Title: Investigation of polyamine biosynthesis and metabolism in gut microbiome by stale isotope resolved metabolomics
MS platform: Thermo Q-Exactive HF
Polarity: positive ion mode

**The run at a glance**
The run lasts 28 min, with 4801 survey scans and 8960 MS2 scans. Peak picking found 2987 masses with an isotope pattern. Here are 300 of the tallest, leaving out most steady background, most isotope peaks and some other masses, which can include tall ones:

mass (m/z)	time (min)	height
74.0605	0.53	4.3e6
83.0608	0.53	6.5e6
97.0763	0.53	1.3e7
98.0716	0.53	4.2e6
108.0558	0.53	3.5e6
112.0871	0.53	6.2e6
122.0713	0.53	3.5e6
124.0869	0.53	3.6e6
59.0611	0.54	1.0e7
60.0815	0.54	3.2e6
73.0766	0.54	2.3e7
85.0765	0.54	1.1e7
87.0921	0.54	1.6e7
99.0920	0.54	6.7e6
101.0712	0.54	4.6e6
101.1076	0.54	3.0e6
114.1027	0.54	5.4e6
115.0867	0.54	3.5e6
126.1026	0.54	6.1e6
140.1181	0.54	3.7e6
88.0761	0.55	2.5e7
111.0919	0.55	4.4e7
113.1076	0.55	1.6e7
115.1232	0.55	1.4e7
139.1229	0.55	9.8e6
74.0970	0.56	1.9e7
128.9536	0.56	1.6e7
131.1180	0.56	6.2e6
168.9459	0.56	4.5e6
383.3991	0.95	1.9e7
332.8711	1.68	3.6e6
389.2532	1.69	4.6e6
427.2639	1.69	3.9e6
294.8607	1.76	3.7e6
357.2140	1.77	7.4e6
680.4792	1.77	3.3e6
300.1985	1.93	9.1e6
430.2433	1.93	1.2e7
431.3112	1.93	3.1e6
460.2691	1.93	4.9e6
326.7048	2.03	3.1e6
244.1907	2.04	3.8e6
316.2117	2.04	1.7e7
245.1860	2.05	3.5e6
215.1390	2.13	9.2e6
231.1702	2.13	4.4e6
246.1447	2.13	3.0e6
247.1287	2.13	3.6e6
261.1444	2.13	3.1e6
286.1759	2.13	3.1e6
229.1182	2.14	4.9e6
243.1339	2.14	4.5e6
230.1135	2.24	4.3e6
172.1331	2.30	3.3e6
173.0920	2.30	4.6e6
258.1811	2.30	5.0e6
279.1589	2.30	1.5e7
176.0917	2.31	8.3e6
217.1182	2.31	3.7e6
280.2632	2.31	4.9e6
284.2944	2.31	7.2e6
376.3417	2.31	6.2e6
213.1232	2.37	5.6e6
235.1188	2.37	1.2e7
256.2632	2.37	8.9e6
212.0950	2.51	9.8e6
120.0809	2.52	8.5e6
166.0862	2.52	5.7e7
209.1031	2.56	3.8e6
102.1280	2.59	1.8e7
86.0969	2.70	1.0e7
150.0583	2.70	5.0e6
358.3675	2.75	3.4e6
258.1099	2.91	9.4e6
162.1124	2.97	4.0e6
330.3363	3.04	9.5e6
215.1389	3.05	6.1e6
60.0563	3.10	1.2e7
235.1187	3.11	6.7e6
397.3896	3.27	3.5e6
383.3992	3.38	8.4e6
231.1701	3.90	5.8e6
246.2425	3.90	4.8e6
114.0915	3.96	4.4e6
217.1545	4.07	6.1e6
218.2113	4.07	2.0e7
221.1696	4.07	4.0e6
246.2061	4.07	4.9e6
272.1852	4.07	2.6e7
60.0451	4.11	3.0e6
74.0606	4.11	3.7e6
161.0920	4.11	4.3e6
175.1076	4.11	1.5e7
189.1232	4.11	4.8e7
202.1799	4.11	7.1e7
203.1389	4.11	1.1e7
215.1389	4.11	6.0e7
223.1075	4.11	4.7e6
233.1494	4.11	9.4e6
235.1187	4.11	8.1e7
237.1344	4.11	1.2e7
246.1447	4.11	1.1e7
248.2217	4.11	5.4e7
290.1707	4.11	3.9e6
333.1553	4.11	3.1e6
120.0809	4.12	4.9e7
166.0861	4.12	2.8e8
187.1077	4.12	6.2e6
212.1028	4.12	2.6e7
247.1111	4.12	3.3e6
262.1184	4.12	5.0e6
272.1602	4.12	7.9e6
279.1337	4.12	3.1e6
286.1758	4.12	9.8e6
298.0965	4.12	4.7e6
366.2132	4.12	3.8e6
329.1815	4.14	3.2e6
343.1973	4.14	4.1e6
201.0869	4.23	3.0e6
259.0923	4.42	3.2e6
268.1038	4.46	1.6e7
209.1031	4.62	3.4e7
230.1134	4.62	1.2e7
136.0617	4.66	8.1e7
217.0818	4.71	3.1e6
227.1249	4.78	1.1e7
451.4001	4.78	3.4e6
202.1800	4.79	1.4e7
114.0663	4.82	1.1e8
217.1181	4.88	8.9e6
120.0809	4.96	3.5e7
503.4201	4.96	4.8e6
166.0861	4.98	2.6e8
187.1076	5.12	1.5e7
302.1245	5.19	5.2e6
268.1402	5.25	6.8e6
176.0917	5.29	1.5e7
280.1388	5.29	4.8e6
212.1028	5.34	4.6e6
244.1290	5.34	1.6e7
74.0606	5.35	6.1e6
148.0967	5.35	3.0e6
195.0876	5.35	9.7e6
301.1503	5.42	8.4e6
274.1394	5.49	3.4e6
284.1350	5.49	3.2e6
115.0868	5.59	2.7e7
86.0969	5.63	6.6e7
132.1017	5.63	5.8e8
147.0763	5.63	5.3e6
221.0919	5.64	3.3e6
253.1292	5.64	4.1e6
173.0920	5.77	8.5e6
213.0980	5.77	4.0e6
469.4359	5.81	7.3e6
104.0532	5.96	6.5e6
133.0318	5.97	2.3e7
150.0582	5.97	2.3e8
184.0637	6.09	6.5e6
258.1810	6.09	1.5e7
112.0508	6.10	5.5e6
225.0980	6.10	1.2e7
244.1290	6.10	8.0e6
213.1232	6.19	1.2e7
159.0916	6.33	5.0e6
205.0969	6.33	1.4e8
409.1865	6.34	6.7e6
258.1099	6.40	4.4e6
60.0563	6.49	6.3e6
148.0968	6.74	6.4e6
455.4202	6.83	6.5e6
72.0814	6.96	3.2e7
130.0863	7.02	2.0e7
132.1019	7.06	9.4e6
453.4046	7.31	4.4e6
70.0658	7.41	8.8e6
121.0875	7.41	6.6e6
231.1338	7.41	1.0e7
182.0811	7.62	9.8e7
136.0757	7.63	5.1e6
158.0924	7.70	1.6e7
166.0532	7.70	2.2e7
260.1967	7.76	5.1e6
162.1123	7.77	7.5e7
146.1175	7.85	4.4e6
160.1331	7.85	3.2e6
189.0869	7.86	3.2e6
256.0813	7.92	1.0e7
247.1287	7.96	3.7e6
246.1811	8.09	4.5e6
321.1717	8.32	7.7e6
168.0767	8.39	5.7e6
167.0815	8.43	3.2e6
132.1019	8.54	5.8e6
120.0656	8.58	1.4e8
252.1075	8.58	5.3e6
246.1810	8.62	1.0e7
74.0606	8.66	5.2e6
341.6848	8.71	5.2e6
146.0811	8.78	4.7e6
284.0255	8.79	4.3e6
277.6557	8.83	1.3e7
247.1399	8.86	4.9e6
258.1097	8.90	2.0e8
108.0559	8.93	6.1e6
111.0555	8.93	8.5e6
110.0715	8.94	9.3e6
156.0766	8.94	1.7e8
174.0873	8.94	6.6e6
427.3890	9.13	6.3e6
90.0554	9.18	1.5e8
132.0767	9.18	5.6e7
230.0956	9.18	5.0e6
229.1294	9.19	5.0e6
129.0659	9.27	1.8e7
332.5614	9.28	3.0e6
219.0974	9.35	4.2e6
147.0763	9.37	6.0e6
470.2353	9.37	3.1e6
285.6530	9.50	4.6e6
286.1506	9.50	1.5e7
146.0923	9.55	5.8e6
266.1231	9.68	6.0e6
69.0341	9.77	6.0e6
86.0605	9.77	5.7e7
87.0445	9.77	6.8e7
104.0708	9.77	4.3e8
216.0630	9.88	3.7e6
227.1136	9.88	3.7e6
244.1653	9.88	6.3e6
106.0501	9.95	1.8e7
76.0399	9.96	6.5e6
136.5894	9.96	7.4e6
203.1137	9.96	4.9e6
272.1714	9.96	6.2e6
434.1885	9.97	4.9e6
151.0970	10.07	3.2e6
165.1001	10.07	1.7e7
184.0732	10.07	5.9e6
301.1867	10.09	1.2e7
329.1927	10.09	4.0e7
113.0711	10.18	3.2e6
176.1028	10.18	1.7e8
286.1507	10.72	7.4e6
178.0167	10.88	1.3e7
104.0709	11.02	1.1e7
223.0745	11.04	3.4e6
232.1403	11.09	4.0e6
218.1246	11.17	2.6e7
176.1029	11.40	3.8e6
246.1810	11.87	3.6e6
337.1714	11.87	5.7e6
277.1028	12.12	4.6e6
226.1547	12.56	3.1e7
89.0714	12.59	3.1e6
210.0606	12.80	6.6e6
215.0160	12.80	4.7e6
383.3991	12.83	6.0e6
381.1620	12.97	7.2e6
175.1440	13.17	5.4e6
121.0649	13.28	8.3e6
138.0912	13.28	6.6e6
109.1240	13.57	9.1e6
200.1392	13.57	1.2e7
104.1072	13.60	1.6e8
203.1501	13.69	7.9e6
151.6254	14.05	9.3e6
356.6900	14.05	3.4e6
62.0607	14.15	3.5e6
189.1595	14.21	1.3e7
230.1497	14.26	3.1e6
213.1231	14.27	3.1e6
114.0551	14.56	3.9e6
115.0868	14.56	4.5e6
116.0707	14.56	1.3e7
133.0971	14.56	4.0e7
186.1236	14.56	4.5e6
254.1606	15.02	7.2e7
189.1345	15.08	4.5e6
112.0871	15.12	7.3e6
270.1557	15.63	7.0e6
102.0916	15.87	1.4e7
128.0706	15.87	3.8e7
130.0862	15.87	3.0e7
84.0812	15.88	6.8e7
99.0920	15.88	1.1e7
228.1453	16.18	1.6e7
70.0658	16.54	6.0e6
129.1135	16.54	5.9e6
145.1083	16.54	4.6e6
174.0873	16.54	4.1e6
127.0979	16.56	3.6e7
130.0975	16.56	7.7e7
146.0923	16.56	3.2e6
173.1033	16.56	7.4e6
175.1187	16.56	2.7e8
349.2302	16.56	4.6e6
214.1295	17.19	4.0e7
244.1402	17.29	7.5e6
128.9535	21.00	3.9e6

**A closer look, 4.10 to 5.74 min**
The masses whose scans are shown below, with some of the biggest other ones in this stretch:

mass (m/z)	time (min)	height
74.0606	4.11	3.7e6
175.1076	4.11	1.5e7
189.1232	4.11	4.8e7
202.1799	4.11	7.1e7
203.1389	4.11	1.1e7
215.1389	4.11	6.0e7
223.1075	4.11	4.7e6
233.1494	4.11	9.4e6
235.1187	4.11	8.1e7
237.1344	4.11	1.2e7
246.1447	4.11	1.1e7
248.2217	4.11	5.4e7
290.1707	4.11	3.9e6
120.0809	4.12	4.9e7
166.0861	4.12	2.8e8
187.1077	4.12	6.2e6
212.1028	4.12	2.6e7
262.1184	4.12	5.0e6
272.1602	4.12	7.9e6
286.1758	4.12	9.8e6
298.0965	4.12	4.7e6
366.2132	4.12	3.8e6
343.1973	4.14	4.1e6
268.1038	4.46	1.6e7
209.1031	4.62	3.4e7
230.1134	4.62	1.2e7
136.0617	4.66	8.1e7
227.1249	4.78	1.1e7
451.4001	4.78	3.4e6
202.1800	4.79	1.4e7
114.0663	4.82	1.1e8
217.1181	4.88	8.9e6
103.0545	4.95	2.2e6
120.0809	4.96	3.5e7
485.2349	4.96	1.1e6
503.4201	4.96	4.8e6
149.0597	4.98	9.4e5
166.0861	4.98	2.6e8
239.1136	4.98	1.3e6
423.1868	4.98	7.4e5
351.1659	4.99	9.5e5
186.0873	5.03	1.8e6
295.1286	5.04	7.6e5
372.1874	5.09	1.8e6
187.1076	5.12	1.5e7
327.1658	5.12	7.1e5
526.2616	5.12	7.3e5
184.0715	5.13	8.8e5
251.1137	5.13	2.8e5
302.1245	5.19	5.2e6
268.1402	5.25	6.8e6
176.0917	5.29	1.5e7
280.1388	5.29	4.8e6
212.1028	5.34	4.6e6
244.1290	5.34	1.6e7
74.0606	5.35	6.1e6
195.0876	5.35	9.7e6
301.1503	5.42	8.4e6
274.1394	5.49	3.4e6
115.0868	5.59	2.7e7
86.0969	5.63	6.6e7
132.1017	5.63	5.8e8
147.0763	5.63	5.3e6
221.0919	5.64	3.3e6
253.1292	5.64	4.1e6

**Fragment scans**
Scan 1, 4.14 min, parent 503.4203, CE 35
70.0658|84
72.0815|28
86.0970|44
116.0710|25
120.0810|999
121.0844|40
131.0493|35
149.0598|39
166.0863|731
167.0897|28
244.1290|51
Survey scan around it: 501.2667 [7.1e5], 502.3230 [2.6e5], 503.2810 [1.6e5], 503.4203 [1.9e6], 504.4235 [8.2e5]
Assigned ions: 166.0863 C9H12NO2+, 120.0810 C8H10N+, 86.0970 C5H12N+, 70.0658 C4H8N+. Ion C31H55N2O3+, likely [M+NH4]+ of C31H51NO3; structure open. (p = 0.92) Likely class: Carboxylic acids and derivatives.

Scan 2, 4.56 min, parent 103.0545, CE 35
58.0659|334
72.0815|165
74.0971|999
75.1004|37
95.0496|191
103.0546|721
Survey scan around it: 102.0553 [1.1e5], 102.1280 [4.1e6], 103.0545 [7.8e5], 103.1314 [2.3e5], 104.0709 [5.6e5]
No confident match or formula.

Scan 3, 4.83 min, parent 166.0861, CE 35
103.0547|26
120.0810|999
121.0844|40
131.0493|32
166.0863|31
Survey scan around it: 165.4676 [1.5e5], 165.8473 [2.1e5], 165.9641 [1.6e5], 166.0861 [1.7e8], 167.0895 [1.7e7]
Fragments: 131.0493 C9H7O+, 120.0810 C8H10N+, 103.0547 C8H7+. [M+H]+ of Phenylalanine (C9H11NO2); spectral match. NC(Cc1ccccc1)C(=O)O

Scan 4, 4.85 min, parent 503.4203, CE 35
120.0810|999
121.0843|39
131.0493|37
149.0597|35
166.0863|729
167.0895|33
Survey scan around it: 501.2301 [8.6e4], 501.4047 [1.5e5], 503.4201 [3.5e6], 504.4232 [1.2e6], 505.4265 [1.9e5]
Assigned product ions: 166.0863 C9H12NO2+, 120.0810 C8H10N+. Ion C31H55N2O3+, likely [M+NH4]+ of C31H51NO3; structure open. (p = 0.93) Likely class: Carboxylic acids and derivatives.

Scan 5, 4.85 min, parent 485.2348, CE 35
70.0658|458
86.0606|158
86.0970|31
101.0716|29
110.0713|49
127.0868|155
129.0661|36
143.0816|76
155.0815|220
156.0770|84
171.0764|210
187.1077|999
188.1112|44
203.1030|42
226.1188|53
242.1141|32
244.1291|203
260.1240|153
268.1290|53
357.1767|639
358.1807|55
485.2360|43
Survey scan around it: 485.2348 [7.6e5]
Assigned product ions: 357.1767 C15H25N4O6+, 244.1291 C10H18N3O4+, 187.1077 C8H15N2O3+, 171.0764 C7H11N2O3+, 155.0815 C7H11N2O2+, 70.0658 C4H8N+. Ion C20H33N6O8+, likely [M+H]+ of C20H32N6O8; structure open. (p = 0.95)

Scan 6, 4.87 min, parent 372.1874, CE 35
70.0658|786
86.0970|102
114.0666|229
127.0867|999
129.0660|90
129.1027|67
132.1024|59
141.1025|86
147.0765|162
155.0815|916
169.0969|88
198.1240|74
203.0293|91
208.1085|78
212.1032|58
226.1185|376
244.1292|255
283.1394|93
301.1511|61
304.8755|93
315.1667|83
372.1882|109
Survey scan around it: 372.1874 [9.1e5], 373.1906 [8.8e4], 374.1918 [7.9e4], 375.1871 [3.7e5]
Assigned ions: 155.0815 C7H11N2O2+, 127.0867 C6H11N2O+, 70.0658 C4H8N+. Ion C15H26N5O6+, likely [M+H]+ of C15H25N5O6; structure open. (p = 0.99).
Candidates for C15H25N5O6 [M+H]+, with the chance of each: CC(NC(=O)CNC(=O)C(C)NC(=O)C1CCCN1C(=O)CN)C(=O)O: 0.47; other: 0.53

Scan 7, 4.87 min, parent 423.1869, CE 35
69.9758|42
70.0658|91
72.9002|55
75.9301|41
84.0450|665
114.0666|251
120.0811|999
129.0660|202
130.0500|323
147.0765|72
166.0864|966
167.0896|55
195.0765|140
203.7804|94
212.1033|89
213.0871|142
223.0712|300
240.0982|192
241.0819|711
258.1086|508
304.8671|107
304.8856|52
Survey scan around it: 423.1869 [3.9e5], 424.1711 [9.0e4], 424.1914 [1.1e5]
Fragments: 241.0819 C10H13N2O5+, 166.0864 C9H12NO2+, 120.0811 C8H10N+, 84.0450 C4H6NO+. Ion C19H27N4O7+, likely [M+H]+ of C19H26N4O7; structure open. (p = 0.99)

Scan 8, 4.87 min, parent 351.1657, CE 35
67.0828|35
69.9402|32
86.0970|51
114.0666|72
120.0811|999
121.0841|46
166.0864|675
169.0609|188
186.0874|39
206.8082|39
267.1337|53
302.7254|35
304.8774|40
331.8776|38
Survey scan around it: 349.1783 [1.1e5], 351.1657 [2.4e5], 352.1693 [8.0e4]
Fragments: 166.0864 C9H12NO2+, 120.0811 C8H10N+. Ion C16H23N4O5+, likely [M+H]+ of C16H22N4O5; structure open. (p = 0.77)

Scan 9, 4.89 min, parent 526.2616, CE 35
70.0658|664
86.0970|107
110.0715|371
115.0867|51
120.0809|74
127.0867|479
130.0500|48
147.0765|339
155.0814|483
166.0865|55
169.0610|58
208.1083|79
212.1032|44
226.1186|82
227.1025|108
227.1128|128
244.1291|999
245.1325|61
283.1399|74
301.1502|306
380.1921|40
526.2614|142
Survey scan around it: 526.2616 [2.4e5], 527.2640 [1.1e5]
Assigned ions: 244.1291 C10H18N3O4+, 70.0658 C4H8N+. Ion C22H36N7O8+, likely [M+H]+ of C22H35N7O8; structure open. (p = 0.99)

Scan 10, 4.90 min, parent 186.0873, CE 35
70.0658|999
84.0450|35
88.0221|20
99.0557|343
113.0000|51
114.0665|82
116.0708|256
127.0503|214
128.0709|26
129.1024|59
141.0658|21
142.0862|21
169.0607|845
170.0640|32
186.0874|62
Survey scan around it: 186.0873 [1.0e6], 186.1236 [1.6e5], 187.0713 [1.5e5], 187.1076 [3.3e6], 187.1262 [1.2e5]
Assigned product ions: 169.0607 C7H9N2O3+, 127.0503 C5H7N2O2+, 116.0708 C5H10NO2+, 114.0665 C4H8N3O+, 99.0557 C4H7N2O+, 70.0658 C4H8N+. Ion C7H12N3O3+, likely [M+H]+ of C7H11N3O3; structure open. (p = 0.70)

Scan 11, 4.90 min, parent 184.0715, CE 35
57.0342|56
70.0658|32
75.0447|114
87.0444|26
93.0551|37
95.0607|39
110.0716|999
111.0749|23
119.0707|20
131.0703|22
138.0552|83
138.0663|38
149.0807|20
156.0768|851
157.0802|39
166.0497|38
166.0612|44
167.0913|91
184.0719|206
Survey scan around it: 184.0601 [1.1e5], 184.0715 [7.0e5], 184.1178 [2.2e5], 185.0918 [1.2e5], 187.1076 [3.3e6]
Fragments: 166.0612 C7H8N3O2+, 156.0768 C6H10N3O2+, 110.0716 C5H8N3+, 75.0447 C3H7O2+, 57.0342 C3H5O+. [M+H]+ of C7H9N3O3, probably 2-formamido-3-(1H-imidazol-5-yl)propanoic acid, O=CNC(Cc1cnc[nH]1)C(=O)O. (p = 0.72). Likely class: Carboxylic acids and derivatives.
Candidates for C7H9N3O3 [M+H]+, with the chance of each: 2-formamido-3-(1H-imidazol-5-yl)propanoic acid, O=CNC(Cc1cnc[nH]1)C(=O)O: 0.72; other: 0.28

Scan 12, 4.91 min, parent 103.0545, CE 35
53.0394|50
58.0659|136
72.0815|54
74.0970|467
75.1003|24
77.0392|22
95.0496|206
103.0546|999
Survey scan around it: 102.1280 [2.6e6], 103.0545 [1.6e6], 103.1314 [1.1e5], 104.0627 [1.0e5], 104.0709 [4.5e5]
Best ion formula, uncertain: C8H7+. The call may need more than this one scan.

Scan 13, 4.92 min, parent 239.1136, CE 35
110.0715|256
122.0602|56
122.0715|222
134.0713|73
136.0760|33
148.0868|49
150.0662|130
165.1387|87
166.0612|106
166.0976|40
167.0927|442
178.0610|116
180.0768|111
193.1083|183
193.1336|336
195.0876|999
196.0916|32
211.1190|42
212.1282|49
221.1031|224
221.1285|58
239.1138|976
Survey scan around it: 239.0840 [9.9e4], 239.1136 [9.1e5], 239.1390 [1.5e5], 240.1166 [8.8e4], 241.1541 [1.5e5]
Peaks explained: 195.0876 C8H11N4O2+, 167.0927 C7H11N4O+. Composition C10H15N4O3+; not identified further. (p = 0.98) Likely class: Carboxylic acids and derivatives.

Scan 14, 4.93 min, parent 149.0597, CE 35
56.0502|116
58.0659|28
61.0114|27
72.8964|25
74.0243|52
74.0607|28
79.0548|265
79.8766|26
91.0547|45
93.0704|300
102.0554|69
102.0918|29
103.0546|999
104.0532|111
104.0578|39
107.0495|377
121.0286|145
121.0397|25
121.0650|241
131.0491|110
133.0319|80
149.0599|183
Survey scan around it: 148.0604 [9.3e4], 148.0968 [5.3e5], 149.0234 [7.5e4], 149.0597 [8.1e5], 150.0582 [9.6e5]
Assigned product ions: 107.0495 C7H7O+, 103.0546 C8H7+, 93.0704 C7H9+. Ion C9H9O2+, likely [M+H]+ of C9H8O2; structure open. (p = 0.94)

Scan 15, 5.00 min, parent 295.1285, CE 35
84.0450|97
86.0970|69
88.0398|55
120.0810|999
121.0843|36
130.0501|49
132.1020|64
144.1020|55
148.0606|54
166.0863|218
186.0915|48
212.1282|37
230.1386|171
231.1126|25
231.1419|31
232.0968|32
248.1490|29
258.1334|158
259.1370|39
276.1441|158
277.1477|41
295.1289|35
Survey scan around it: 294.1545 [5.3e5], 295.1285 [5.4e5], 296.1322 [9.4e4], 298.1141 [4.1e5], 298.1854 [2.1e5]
Fragments: 166.0863 C9H12NO2+, 144.1020 C7H14NO2+, 132.1020 C6H14NO2+, 120.0810 C8H10N+, 86.0970 C5H12N+, 84.0450 C4H6NO+. Tentatively Glutamylphenylalanine, NC(CCC(=O)NC(Cc1ccccc1)C(=O)O)C(=O)O (C14H18N2O5, [M+H]+). (p = 0.58).
Candidates for C14H18N2O5 [M+H]+, with the chance of each: Glutamylphenylalanine, NC(CCC(=O)NC(Cc1ccccc1)C(=O)O)C(=O)O: 0.58; other: 0.42

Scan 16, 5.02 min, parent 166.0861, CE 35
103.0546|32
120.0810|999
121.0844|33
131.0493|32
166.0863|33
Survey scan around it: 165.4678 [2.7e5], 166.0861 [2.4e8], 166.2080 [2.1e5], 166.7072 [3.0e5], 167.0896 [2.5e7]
Composition C9H12NO2+; not identified further. May be an in-source fragment. (p = 1.00)

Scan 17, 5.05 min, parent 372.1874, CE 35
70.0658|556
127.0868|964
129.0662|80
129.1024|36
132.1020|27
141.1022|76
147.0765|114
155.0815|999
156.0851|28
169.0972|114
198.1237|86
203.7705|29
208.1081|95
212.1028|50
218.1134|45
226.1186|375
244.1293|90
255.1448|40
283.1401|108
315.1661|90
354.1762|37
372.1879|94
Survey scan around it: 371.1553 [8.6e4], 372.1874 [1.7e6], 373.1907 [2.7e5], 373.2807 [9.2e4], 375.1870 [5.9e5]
Assigned product ions: 155.0815 C7H11N2O2+, 127.0868 C6H11N2O+. Ion C15H26N5O6+, likely [M+H]+ of C15H25N5O6; structure open. (p = 1.00).
Candidates for C15H25N5O6 [M+H]+, with the chance of each: CC(NC(=O)CNC(=O)C(C)NC(=O)C1CCCN1C(=O)CN)C(=O)O: 0.47; other: 0.53

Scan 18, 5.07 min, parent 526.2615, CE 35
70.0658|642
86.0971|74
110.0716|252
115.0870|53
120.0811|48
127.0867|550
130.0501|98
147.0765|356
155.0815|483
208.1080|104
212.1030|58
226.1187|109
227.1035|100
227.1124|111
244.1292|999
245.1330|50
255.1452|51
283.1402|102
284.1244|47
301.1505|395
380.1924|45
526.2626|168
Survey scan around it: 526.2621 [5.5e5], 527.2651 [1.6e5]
Peaks explained: 244.1292 C10H18N3O4+, 155.0815 C7H11N2O2+, 127.0867 C6H11N2O+, 70.0658 C4H8N+. Ion C22H36N7O8+, likely [M+H]+ of C22H35N7O8; structure open. (p = 0.99)

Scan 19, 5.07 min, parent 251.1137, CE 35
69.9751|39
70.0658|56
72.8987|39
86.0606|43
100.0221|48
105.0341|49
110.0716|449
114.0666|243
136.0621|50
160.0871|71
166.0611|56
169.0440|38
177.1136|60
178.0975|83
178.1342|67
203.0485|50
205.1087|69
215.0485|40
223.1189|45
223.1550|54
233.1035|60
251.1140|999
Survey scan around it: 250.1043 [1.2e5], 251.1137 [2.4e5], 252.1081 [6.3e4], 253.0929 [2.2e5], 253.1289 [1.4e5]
Composition C11H15N4O3+; not identified further. (p = 1.00).
Candidates for C11H16N4O4 [M+H-H2O]+, with the chance of each: Hydroxyprolyl-Histidine, O=C(O)C(Cc1cnc[nH]1)NC(=O)C1CC(O)CN1: 0.20; other: 0.80

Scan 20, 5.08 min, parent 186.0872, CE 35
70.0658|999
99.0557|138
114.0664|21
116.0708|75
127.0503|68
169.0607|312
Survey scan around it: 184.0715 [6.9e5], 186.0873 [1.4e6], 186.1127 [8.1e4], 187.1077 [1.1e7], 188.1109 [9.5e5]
Peaks explained: 169.0607 C7H9N2O3+, 99.0557 C4H7N2O+, 70.0658 C4H8N+. Composition C7H12N3O3+; not identified further. (p = 1.00)

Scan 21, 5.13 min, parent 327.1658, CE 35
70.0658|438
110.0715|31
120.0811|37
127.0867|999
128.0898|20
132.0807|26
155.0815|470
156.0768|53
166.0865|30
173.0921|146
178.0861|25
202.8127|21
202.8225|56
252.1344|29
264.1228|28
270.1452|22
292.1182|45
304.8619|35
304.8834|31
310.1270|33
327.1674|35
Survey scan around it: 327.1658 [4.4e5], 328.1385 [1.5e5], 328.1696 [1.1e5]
Assigned product ions: 155.0815 C7H11N2O2+, 127.0867 C6H11N2O+. Ion C14H23N4O5+, likely [M+H]+ of C14H22N4O5; structure open. (p = 0.97). Likely class: Polypeptides.
Candidates for C14H22N4O5 [M+H]+, with the chance of each: NCC(=O)N1CCCC1C(=O)N1CCCC1C(=O)NCC(=O)O (in silico): 0.15; other: 0.85

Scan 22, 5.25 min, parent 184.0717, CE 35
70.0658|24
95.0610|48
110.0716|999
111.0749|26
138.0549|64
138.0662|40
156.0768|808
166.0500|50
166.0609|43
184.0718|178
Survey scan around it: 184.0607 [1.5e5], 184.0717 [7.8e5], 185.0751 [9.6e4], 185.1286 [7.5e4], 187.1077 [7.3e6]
Fragment formulas: 166.0609 C7H8N3O2+, 156.0768 C6H10N3O2+, 138.0662 C6H8N3O+, 110.0716 C5H8N3+, 95.0610 C5H7N2+. [M+H]+ of C7H9N3O3, probably 2-formamido-3-(1H-imidazol-5-yl)propanoic acid, O=CNC(Cc1cnc[nH]1)C(=O)O. (p = 0.73). Likely class: Carboxylic acids and derivatives.
Candidates for C7H9N3O3 [M+H]+, with the chance of each: 2-formamido-3-(1H-imidazol-5-yl)propanoic acid, O=CNC(Cc1cnc[nH]1)C(=O)O: 0.73; other: 0.27

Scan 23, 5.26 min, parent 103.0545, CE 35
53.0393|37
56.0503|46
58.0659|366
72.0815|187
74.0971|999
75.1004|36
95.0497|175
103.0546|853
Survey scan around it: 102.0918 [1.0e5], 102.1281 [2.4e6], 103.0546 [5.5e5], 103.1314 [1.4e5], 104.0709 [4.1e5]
Best ion formula, uncertain: C8H7+. The call may need more than this one scan.

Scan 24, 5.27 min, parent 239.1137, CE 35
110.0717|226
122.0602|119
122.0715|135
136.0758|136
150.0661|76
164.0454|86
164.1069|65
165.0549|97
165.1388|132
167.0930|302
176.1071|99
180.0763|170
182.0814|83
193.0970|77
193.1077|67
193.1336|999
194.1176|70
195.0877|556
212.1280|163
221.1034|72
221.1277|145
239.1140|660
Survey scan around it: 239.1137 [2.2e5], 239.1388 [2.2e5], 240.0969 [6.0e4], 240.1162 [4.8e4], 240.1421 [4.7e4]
Assigned product ions: 195.0877 C8H11N4O2+, 180.0763 C8H10N3O2+, 167.0930 C7H11N4O+, 110.0717 C5H8N3+. Composition C10H15N4O3+; not identified further. (p = 0.98).
Candidates, with the chance of each: Thr-His, CC(O)C(N)C(=O)NC(Cc1cnc[nH]1)C(=O)O as [M+H-H2O]+: 0.29; CC(O)C1NC(=O)C(Cc2cnc[nH]2)NC1=O as [M+H]+ (in silico): 0.03; other: 0.68

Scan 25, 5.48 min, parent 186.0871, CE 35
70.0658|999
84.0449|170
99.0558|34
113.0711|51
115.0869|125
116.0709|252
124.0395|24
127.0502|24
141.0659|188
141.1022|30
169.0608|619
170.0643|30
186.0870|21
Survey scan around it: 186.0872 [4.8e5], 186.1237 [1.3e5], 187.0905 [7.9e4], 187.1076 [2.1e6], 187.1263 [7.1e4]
Assigned ions: 169.0608 C7H9N2O3+, 70.0658 C4H8N+. Ion C7H12N3O3+, likely [M+H]+ of C7H11N3O3; structure open. (p = 0.70)

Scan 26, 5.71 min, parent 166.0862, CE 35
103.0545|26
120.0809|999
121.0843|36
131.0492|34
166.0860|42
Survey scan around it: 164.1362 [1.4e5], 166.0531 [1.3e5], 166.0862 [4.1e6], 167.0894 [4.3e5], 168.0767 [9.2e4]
Fragments: 131.0492 C9H7O+, 120.0809 C8H10N+. Neutral formula C9H11NO2 ([M+H]+); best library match Phenylalanine, SMILES C(=O)(O)C(N)Cc1ccccc1.

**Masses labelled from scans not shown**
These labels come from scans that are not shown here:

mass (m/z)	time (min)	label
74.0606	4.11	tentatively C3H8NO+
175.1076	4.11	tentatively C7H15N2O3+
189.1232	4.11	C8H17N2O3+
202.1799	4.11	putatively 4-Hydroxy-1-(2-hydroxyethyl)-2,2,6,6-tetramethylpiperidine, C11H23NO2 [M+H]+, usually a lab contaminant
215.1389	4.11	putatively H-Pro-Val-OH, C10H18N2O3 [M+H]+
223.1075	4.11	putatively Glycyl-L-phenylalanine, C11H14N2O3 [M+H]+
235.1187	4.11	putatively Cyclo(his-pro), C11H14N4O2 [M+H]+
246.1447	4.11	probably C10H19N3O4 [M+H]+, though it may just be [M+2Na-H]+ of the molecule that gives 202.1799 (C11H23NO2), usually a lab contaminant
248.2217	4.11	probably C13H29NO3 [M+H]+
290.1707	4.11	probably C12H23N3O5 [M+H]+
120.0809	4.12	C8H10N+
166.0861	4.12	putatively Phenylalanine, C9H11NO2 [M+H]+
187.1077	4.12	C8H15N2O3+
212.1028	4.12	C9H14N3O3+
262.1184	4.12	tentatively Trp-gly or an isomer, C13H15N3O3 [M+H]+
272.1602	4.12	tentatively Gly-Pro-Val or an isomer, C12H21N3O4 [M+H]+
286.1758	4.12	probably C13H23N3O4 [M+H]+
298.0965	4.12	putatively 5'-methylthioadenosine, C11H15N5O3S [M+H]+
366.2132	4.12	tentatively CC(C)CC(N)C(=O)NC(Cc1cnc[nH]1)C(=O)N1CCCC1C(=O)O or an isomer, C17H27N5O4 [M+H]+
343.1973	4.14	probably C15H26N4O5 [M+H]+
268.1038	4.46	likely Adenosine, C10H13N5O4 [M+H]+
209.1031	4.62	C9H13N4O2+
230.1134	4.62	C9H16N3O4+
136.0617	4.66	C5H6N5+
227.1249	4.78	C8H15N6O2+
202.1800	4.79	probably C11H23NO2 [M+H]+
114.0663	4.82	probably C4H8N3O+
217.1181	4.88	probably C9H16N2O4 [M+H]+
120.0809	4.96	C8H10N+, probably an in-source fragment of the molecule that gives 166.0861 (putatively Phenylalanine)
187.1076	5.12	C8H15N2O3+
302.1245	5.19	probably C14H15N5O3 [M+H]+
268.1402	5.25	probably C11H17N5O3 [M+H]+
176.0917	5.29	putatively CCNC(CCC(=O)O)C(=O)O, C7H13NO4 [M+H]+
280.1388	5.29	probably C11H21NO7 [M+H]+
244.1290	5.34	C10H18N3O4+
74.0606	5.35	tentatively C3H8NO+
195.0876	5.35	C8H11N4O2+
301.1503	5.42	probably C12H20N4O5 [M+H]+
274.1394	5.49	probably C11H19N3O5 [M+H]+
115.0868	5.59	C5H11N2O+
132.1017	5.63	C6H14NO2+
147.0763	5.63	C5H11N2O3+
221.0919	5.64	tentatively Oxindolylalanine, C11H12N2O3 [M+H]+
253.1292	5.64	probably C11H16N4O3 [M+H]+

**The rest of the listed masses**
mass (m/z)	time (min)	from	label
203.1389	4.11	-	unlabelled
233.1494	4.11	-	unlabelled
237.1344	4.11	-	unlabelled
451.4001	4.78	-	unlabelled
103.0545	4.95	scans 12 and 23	tentatively C8H7+
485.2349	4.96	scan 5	probably C20H32N6O8 [M+H]+
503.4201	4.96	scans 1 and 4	probably C31H51NO3 [M+NH4]+
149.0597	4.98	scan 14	probably C9H8O2 [M+H]+
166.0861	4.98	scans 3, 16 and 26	putatively Phenylalanine, C9H11NO2 [M+H]+
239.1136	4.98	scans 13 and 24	C10H15N4O3+
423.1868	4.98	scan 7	probably C19H26N4O7 [M+H]+
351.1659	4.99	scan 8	probably C16H22N4O5 [M+H]+
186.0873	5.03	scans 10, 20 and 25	probably C7H11N3O3 [M+H]+
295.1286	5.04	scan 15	tentatively Glutamylphenylalanine, C14H18N2O5 [M+H]+
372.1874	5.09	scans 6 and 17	probably C15H25N5O6 [M+H]+
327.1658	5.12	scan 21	probably C14H22N4O5 [M+H]+
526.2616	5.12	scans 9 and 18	probably C22H35N7O8 [M+H]+
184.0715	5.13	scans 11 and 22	likely 2-formamido-3-(1H-imidazol-5-yl)propanoic acid, C7H9N3O3 [M+H]+
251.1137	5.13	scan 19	C11H15N4O3+
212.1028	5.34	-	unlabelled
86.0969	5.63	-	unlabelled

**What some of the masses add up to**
- At 4.98 min, 2 masses probably come from one molecule, putatively Phenylalanine (C9H11NO2): 166.0861 [M+H]+ and 120.0809 fragment.